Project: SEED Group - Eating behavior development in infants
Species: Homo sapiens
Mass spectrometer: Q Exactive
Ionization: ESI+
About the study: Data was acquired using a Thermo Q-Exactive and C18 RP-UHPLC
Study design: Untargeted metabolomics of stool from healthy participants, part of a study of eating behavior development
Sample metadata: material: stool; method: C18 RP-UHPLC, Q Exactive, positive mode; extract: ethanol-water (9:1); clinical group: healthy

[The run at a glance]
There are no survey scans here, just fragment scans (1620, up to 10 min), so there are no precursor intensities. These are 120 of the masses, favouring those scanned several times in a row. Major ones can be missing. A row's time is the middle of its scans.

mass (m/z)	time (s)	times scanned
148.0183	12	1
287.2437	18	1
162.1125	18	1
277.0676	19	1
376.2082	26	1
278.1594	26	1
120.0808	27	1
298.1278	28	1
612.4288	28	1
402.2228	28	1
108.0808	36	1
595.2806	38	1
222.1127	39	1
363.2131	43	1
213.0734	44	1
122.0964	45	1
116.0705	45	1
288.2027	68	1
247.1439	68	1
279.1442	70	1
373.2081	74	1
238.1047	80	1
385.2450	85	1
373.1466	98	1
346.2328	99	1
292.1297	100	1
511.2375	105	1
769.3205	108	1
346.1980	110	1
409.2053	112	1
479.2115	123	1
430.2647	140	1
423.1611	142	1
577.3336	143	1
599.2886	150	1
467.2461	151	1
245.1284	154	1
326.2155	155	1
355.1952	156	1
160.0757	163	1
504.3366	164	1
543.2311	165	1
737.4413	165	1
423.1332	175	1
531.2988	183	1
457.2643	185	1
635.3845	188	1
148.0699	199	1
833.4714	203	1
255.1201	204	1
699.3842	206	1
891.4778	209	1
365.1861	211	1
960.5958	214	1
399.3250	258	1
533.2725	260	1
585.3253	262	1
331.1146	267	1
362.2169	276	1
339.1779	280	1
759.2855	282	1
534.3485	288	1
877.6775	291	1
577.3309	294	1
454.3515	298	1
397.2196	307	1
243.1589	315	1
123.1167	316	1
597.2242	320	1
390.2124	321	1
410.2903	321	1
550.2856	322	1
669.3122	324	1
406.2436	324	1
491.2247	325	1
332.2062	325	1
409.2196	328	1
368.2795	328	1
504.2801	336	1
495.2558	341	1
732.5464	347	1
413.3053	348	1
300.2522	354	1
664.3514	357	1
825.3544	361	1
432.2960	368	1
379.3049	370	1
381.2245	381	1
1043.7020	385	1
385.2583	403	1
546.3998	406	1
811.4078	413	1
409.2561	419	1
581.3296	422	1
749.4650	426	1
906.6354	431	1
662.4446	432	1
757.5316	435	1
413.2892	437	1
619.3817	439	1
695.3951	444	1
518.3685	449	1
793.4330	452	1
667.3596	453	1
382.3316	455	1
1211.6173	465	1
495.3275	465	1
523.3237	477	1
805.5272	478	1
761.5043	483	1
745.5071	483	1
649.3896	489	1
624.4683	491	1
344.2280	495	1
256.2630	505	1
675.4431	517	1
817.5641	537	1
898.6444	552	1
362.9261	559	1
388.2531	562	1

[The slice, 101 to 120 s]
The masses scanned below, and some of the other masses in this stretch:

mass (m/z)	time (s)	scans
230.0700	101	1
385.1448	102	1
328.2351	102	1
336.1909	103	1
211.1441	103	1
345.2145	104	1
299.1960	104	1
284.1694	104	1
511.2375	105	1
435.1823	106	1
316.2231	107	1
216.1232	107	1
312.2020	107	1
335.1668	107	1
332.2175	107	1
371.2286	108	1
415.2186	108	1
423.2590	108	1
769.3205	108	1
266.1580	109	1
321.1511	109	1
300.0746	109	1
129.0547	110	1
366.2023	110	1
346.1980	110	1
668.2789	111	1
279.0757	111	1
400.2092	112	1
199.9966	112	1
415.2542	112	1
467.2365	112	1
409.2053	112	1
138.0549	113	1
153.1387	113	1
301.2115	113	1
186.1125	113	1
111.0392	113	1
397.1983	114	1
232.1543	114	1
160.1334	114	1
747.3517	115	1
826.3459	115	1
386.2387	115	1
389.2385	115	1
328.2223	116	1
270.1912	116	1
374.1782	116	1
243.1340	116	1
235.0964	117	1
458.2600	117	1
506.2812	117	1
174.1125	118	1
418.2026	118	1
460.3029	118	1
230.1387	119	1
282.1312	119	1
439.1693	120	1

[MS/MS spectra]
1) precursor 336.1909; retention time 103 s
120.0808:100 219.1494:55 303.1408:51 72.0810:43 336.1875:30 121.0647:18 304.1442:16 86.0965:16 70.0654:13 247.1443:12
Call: C17H26N3O4+; most likely C17H25N3O4 as [M+H]+. No structure assigned.
Peak assignments:
70.0654 = C4H8N+
72.0810 = C4H10N+
86.0965 = C5H12N+
120.0808 = C8H10N+
121.0647 = C8H9O+
219.1494 = C13H19N2O+
247.1443 = C14H19N2O2+ (loss of C3H7NO2)
Chance of each structure for C17H25N3O4 [M+H]+:
Phe-Val-Ala, CC(NC(=O)C(NC(=O)C(N)Cc1ccccc1)C(C)C)C(=O)O, p=0.45
Phe-Ala-Val, CC(NC(=O)C(N)Cc1ccccc1)C(=O)NC(C(=O)O)C(C)C, p=0.08
not listed, p=0.47

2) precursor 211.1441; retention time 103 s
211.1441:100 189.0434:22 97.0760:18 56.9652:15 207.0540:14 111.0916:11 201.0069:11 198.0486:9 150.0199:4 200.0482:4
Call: Composition C11H19N2O2+; not identified further.

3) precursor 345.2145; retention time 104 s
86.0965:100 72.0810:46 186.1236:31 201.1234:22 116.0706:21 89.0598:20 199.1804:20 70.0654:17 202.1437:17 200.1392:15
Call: C15H29N4O5+; most likely C15H28N4O5 as [M+H]+. No structure assigned.
Peak assignments:
70.0654 = C4H8N+
72.0810 = C4H10N+
86.0965 = C5H12N+
89.0598 = C4H9O2+
116.0706 = C5H10NO2+
186.1236 = C8H16N3O2+
199.1804 = C11H23N2O+
200.1392 = C9H18N3O2+
201.1234 = C9H17N2O3+
202.1437 = C10H20NO3+
Chance of each structure for C15H28N4O5 [M+H]+:
Asn-Val-Ile, CCC(C)C(NC(=O)C(NC(=O)C(N)CC(N)=O)C(C)C)C(=O)O, p=0.16
Asn-Val-Leu, CC(C)CC(NC(=O)C(NC(=O)C(N)CC(N)=O)C(C)C)C(=O)O, p=0.06
not listed, p=0.78

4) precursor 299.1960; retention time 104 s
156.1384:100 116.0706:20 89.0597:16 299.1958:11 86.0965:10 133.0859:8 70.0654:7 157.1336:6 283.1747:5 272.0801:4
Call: Tentative composition C15H27N2O4+. Class: Carboxylic acids and derivatives.
Peak assignments:
70.0654 = C4H8N+
86.0965 = C5H12N+
116.0706 = C5H10NO2+
156.1384 = C9H18NO+
157.1336 = C8H17N2O+
299.1958 = precursor

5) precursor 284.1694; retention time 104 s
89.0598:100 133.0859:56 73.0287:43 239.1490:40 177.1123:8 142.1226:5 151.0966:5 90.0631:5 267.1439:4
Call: C11H26NO7+; most likely C11H22O7 as [M+NH4]+. No structure assigned. Class: Carboxylic acids and derivatives.
Peak assignments:
73.0287 = C3H5O2+
89.0598 = C4H9O2+
151.0966 = C6H15O4+
177.1123 = C8H17O4+
239.1490 = C10H23O6+ (loss of CH3NO)
267.1439 = C11H23O7+ (loss of NH3)
Chance of each structure for C11H22O7 [M+NH4]+:
O=COCCOCCOCCOCCOCCO (in silico), p=0.21
not listed, p=0.79

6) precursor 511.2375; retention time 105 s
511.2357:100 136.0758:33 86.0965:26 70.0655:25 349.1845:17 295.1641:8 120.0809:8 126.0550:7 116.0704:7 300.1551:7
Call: Losses from the precursor: C6H10O5 to 349.1845. Fragments with one fitting formula: 136.0758 C8H10NO+, 126.0550 C6H8NO2+, 120.0809 C8H10N+, 116.0704 C5H10NO2+, 86.0965 C5H12N+, 70.0655 C4H8N+. Formula: undetermined. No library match.

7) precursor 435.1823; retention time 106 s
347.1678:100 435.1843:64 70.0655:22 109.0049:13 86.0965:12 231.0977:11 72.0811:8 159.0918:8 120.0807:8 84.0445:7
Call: Fragments with one fitting formula: 159.0918 C10H11N2+, 120.0807 C8H10N+, 86.0965 C5H12N+, 84.0445 C4H6NO+, 72.0811 C4H10N+, 70.0655 C4H8N+. Formula: undetermined. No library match.

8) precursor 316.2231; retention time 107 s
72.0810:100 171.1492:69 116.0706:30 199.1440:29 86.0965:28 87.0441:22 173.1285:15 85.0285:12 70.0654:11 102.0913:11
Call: [M+H]+ of C15H29N3O4; a weak lead is CC(C)C(N)C(=O)NC(C(=O)NC(C(=O)O)C(C)C)C(C)C or something close to it. Class: Polypeptides.
Peak assignments:
70.0654 = C4H8N+
72.0810 = C4H10N+
85.0285 = C4H5O2+
86.0965 = C5H12N+
87.0441 = C4H7O2+
102.0913 = C5H12NO+
116.0706 = C5H10NO2+
171.1492 = C9H19N2O+
173.1285 = C8H17N2O2+
199.1440 = C10H19N2O2+

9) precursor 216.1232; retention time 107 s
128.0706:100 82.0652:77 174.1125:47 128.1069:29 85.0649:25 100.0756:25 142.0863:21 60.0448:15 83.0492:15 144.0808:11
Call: C10H18NO4+; most likely C10H17NO4 as [M+H]+. No structure assigned. Class: Carboxylic acids and derivatives.
Peak assignments:
60.0448 = C2H6NO+
82.0652 = C5H8N+
83.0492 = C5H7O+
85.0649 = C5H9O+
100.0756 = C5H10NO+
128.0706 = C6H10NO2+ (loss of C4H8O2)
128.1069 = C7H14NO+ (loss of C3H4O3)
142.0863 = C7H12NO2+ (loss of C3H6O2)
144.0808 = C10H10N+
174.1125 = C8H16NO3+ (loss of C2H2O)

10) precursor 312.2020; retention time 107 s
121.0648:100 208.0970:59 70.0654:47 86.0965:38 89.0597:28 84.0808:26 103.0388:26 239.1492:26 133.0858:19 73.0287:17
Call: Tentative composition C13H30NO7+. This scan alone may not settle the call.
Peak assignments:
73.0287 = C3H5O2+
89.0597 = C4H9O2+
103.0388 = C4H7O3+
121.0648 = C8H9O+
239.1492 = C10H23O6+ (loss of C3H7NO)

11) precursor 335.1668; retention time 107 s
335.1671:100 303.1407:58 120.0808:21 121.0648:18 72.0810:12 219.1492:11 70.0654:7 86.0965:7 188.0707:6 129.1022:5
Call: Losses from the precursor: CH4O to 303.1407. Fragments with one fitting formula: 129.1022 C6H13N2O+, 121.0648 C8H9O+, 120.0808 C8H10N+, 86.0965 C5H12N+, 72.0810 C4H10N+, 70.0654 C4H8N+. Ranked ion formulas (unconfirmed): C11H23N6O6+, score 0.11. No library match.

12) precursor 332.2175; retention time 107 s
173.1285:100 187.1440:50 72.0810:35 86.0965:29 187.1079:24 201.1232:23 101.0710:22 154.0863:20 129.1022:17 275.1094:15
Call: C15H30N3O5+; most likely C15H29N3O5 as [M+H]+. No structure assigned.
Peak assignments:
72.0810 = C4H10N+
86.0965 = C5H12N+
101.0710 = C4H9N2O+
129.1022 = C6H13N2O+
154.0863 = C8H12NO2+
173.1285 = C8H17N2O2+
187.1079 = C8H15N2O3+
187.1440 = C9H19N2O2+
201.1232 = C9H17N2O3+

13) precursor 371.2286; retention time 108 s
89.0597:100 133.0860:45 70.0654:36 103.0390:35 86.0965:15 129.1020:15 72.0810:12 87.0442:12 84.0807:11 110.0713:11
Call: Fragments with one fitting formula: 110.0713 C5H8N3+, 103.0390 C4H7O3+, 89.0597 C4H9O2+, 87.0442 C4H7O2+, 86.0965 C5H12N+, 84.0807 C5H10N+, 72.0810 C4H10N+, 70.0654 C4H8N+. Ranked ion formulas (unconfirmed): C17H31N4O5+, score 0.50. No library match.

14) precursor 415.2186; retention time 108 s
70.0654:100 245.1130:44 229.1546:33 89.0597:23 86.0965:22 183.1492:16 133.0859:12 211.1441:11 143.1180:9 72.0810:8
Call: C18H31N4O7+; most likely C18H30N4O7 as [M+H]+. No structure assigned.
Peak assignments:
70.0654 = C4H8N+
72.0810 = C4H10N+
86.0965 = C5H12N+
89.0597 = C4H9O2+
143.1180 = C7H15N2O+
183.1492 = C10H19N2O+
211.1441 = C11H19N2O2+
229.1546 = C11H21N2O3+
245.1130 = C10H17N2O5+

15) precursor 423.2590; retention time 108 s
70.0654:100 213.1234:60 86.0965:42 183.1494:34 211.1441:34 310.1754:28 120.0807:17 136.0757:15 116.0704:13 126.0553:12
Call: C21H35N4O5+; most likely C21H34N4O5 as [M+H]+. No structure assigned. Class: Polypeptides.
Peak assignments:
70.0654 = C4H8N+
86.0965 = C5H12N+
116.0704 = C5H10NO2+
120.0807 = C8H10N+
126.0553 = C6H8NO2+
136.0757 = C8H10NO+
183.1494 = C10H19N2O+
211.1441 = C11H19N2O2+
213.1234 = C10H17N2O3+
310.1754 = C15H24N3O4+
Chance of each structure for C21H34N4O5 [M+H]+:
CC(C)CC(N)C(=O)N1CCCC1C(=O)N1CCCC1C(=O)N1CCCC1C(=O)O (in silico), p=0.12
CCC(C)C(N)C(=O)N1CCCC1C(=O)N1CCCC1C(=O)N1CCCC1C(=O)O (in silico), p=0.09
not listed, p=0.79

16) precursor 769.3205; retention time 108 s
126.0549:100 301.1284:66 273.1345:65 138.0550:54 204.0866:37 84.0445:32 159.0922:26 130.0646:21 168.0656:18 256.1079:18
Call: Tentative composition C33H49N6O15+.
Peak assignments:
84.0445 = C4H6NO+
126.0549 = C6H8NO2+
130.0646 = C9H8N+
138.0550 = C7H8NO2+
159.0922 = C10H11N2+
168.0656 = C8H10NO3+
204.0866 = C8H14NO5+
256.1079 = C14H14N3O2+

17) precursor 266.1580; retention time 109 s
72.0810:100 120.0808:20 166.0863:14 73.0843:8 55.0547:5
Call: [M+H]+ of C14H20N2O3; probably Phenylalanylvaline, CC(C)C(NC(=O)C(N)Cc1ccccc1)C(=O)O or a near isomer. Class: Carboxylic acids and derivatives. The selected precursor is its M+1 isotope peak.

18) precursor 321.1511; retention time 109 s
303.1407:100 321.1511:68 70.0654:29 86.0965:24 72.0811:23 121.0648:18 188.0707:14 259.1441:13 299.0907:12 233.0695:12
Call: Losses from the precursor: H2O to 303.1407. Fragments with one fitting formula: 121.0648 C8H9O+, 86.0965 C5H12N+, 72.0811 C4H10N+, 70.0654 C4H8N+. Formula: undetermined. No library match.

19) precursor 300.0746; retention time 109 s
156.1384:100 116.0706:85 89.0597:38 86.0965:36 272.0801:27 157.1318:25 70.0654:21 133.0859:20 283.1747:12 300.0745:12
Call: Losses from the precursor: CO to 272.0801. Fragments with one fitting formula: 116.0706 C5H10NO2+, 89.0597 C4H9O2+, 86.0965 C5H12N+, 70.0654 C4H8N+. Ranked ion formulas (unconfirmed): C9H18NO8S+, score 0.37. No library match.

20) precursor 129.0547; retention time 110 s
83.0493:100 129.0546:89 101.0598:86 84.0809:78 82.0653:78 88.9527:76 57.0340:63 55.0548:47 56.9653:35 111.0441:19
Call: Losses from the precursor: H2O to 111.0441, CO to 101.0598, CH2O2 to 83.0493, C2H2O3 to 55.0548. Fragments with one fitting formula: 111.0441 C6H7O2+, 101.0598 C5H9O2+, 83.0493 C5H7O+, 57.0340 C3H5O+, 55.0548 C4H7+. Formula: undetermined. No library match.

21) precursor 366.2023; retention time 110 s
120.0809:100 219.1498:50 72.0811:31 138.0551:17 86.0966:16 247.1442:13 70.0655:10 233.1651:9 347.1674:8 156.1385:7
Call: [M+H]+ of C18H27N3O5; a weak lead is Thr-Phe-Val, CC(C)C(NC(=O)C(Cc1ccccc1)NC(=O)C(N)C(C)O)C(=O)O or something close to it.
Peak assignments:
70.0655 = C4H8N+
72.0811 = C4H10N+
86.0966 = C5H12N+
120.0809 = C8H10N+
138.0551 = C7H8NO2+
156.1385 = C9H18NO+
219.1498 = C13H19N2O+
233.1651 = C14H21N2O+
247.1442 = C14H19N2O2+

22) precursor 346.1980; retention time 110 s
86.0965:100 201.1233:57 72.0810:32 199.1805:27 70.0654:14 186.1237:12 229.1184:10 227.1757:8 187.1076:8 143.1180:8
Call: [M+H]+ of C15H27N3O6; a weak lead is Asp-Leu-Val, CC(C)CC(NC(=O)C(N)CC(=O)O)C(=O)NC(C(=O)O)C(C)C or something close to it.
Peak assignments:
70.0654 = C4H8N+
72.0810 = C4H10N+
86.0965 = C5H12N+
143.1180 = C7H15N2O+
186.1237 = C8H16N3O2+
187.1076 = C8H15N2O3+
199.1805 = C11H23N2O+
201.1233 = C9H17N2O3+
227.1757 = C12H23N2O2+
229.1184 = C10H17N2O4+
Chance of each structure for C15H27N3O6 [M+H]+:
Asp-Leu-Val, CC(C)CC(NC(=O)C(N)CC(=O)O)C(=O)NC(C(=O)O)C(C)C, p=0.08
Asp-Ile-Val, CCC(C)C(NC(=O)C(N)CC(=O)O)C(=O)NC(C(=O)O)C(C)C, p=0.07
not listed, p=0.85

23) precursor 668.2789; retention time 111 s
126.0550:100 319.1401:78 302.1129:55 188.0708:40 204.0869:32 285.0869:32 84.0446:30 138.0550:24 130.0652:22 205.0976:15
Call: C29H42N5O13+; most likely C29H41N5O13 as [M+H]+. No structure assigned.
Peak assignments:
84.0446 = C4H6NO+
126.0550 = C6H8NO2+
130.0652 = C9H8N+
138.0550 = C7H8NO2+
188.0708 = C11H10NO2+
204.0869 = C8H14NO5+
205.0976 = C11H13N2O2+
285.0869 = C15H13N2O4+
302.1129 = C15H16N3O4+

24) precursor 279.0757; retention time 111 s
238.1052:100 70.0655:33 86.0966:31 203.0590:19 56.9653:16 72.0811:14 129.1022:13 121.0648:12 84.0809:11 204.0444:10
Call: Fragments with one fitting formula: 129.1022 C6H13N2O+, 121.0648 C8H9O+, 86.0966 C5H12N+, 84.0809 C5H10N+, 72.0811 C4H10N+, 70.0655 C4H8N+. Formula: undetermined. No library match.

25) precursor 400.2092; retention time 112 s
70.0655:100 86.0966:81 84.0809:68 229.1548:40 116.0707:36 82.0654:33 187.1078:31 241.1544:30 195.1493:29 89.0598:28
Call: Fragments with one fitting formula: 116.0707 C5H10NO2+, 89.0598 C4H9O2+, 86.0966 C5H12N+, 84.0809 C5H10N+, 82.0654 C5H8N+, 70.0655 C4H8N+. Formula: undetermined. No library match.

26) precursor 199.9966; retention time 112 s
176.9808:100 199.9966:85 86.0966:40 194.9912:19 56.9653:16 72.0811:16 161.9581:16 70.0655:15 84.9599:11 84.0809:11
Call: Reads as inorganic or metal-containing ion.

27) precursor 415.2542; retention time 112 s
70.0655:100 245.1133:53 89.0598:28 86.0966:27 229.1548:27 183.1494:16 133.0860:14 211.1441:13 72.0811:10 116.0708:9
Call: C19H35N4O6+; most likely C19H34N4O6 as [M+H]+. No structure assigned.
Peak assignments:
70.0655 = C4H8N+
72.0811 = C4H10N+
86.0966 = C5H12N+
89.0598 = C4H9O2+
116.0708 = C5H10NO2+
183.1494 = C10H19N2O+
211.1441 = C11H19N2O2+
229.1548 = C11H21N2O3+
245.1133 = C10H17N2O5+

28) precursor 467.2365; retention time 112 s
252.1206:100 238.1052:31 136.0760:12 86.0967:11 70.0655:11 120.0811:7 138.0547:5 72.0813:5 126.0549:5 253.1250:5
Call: Fragments with one fitting formula: 136.0760 C8H10NO+, 120.0811 C8H10N+, 86.0967 C5H12N+, 72.0813 C4H10N+, 70.0655 C4H8N+. Formula: undetermined. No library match.

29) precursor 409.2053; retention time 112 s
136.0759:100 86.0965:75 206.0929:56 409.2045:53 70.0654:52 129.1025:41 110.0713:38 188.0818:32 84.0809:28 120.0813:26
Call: Fragments with one fitting formula: 136.0759 C8H10NO+, 129.1025 C6H13N2O+, 120.0813 C8H10N+, 110.0713 C5H8N3+, 86.0965 C5H12N+, 84.0809 C5H10N+, 70.0654 C4H8N+. Formula: undetermined. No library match.

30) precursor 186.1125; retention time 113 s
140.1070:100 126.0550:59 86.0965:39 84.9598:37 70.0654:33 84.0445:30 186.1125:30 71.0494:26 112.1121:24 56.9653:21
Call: Composition C9H16NO3+; not identified further.
Peak assignments:
70.0654 = C4H8N+
71.0494 = C4H7O+
84.0445 = C4H6NO+
86.0965 = C5H12N+
112.1121 = C7H14N+ (loss of C2H2O3)
126.0550 = C6H8NO2+ (loss of C3H8O)
140.1070 = C8H14NO+ (loss of CH2O2)
186.1125 = precursor

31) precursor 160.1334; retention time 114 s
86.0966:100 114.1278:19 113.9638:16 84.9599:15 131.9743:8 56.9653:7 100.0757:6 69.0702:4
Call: Composition C8H18NO2+; not identified further.
Peak assignments:
69.0702 = C5H9+ (loss of C3H9NO2)
86.0966 = C5H12N+ (loss of C3H6O2)
100.0757 = C5H10NO+ (loss of C3H8O)
114.1278 = C7H16N+ (loss of CH2O2)

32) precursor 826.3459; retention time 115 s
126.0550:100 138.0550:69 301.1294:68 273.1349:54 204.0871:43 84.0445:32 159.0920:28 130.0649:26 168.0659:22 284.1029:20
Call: Fragments with one fitting formula: 168.0659 C8H10NO3+, 159.0920 C10H11N2+, 138.0550 C7H8NO2+, 130.0649 C9H8N+, 126.0550 C6H8NO2+, 84.0445 C4H6NO+. Formula: undetermined. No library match.

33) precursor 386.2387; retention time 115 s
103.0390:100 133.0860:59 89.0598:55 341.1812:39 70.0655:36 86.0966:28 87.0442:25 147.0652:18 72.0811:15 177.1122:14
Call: Composition C16H36NO9+; not identified further.
Peak assignments:
87.0442 = C4H7O2+
89.0598 = C4H9O2+
103.0390 = C4H7O3+
147.0652 = C6H11O4+
177.1122 = C8H17O4+
341.1812 = C14H29O9+ (loss of C2H7N)

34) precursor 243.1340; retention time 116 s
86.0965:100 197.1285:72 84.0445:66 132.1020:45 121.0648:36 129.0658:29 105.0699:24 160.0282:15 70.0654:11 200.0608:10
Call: Composition C11H19N2O4+; not identified further. Class: Carboxylic acids and derivatives.
Peak assignments:
70.0654 = C4H8N+
84.0445 = C4H6NO+
86.0965 = C5H12N+
105.0699 = C8H9+
121.0648 = C8H9O+
129.0658 = C5H9N2O2+
132.1020 = C6H14NO2+
197.1285 = C10H17N2O2+ (loss of CH2O2)

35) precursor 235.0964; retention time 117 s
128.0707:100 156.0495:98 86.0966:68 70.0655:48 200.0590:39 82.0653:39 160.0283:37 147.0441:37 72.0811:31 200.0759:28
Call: Losses from the precursor: H2O + NH3 to 200.0590. Fragments with one fitting formula: 128.0707 C6H10NO2+, 86.0966 C5H12N+, 82.0653 C5H8N+, 72.0811 C4H10N+, 70.0655 C4H8N+. Formula: undetermined. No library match.

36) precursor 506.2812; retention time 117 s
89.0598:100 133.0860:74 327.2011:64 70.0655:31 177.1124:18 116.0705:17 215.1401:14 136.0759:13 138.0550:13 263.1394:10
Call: Composition C20H44NO13+; not identified further. Class: Organooxygen compounds.
Peak assignments:
89.0598 = C4H9O2+
177.1124 = C8H17O4+
327.2011 = C14H31O8+

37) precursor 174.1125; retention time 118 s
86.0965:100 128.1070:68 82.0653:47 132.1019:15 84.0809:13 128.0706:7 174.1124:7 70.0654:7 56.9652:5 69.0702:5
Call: Composition C8H16NO3+; not identified further. Class: Carboxylic acids and derivatives.
Peak assignments:
69.0702 = C5H9+
70.0654 = C4H8N+
82.0653 = C5H8N+ (loss of C3H8O3)
84.0809 = C5H10N+ (loss of C3H6O3)
86.0965 = C5H12N+ (loss of C3H4O3)
128.0706 = C6H10NO2+ (loss of C2H6O)
128.1070 = C7H14NO+ (loss of CH2O2)
132.1019 = C6H14NO2+ (loss of C2H2O)
174.1124 = precursor

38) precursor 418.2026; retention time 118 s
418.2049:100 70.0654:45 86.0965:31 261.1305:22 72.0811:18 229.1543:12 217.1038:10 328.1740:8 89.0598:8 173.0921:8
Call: Fragments with one fitting formula: 173.0921 C7H13N2O3+, 89.0598 C4H9O2+, 86.0965 C5H12N+, 72.0811 C4H10N+, 70.0654 C4H8N+. Formula: undetermined. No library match.

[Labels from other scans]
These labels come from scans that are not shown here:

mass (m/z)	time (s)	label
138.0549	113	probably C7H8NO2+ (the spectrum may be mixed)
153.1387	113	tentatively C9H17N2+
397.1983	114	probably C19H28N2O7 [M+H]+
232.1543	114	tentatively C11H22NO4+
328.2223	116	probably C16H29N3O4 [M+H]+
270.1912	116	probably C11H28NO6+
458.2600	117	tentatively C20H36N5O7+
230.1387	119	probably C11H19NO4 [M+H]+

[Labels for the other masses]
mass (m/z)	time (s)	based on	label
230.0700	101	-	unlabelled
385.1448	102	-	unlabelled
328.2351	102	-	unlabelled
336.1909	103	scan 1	probably C17H25N3O4 [M+H]+
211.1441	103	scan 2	probably C11H19N2O2+
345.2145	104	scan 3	probably C15H28N4O5 [M+H]+
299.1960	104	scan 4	tentatively C15H27N2O4+
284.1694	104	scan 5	probably C11H22O7 [M+NH4]+
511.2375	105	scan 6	unlabelled
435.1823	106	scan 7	unlabelled
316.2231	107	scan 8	tentatively CC(C)C(N)C(=O)NC(C(=O)NC(C(=O)O)C(C)C)C(C)C or an isomer, C15H29N3O4 [M+H]+
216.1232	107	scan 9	probably C10H17NO4 [M+H]+
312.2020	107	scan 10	tentatively C13H30NO7+
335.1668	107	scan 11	unlabelled
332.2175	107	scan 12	probably C15H29N3O5 [M+H]+
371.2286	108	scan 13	unlabelled
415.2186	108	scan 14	probably C18H30N4O7 [M+H]+
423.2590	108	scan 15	probably C21H34N4O5 [M+H]+
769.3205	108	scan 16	tentatively C33H49N6O15+
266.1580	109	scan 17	perhaps an isotope peak of C14H21N2O3+
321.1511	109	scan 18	unlabelled
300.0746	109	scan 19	unlabelled
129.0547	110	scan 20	unlabelled
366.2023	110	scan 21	tentatively Thr-Phe-Val or an isomer, C18H27N3O5 [M+H]+
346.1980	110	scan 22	tentatively Asp-Leu-Val or an isomer, C15H27N3O6 [M+H]+
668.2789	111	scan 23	probably C29H41N5O13 [M+H]+
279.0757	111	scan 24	unlabelled
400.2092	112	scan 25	unlabelled
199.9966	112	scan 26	probably an inorganic or metal-containing ion
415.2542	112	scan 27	probably C19H34N4O6 [M+H]+
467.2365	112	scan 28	unlabelled
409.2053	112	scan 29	unlabelled
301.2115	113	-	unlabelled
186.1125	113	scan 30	C9H16NO3+
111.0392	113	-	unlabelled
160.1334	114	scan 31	C8H18NO2+
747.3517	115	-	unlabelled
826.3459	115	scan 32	unlabelled
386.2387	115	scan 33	C16H36NO9+
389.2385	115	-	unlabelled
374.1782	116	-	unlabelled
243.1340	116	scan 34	C11H19N2O4+
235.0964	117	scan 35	unlabelled
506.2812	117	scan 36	C20H44NO13+
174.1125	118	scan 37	C8H16NO3+
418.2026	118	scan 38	unlabelled
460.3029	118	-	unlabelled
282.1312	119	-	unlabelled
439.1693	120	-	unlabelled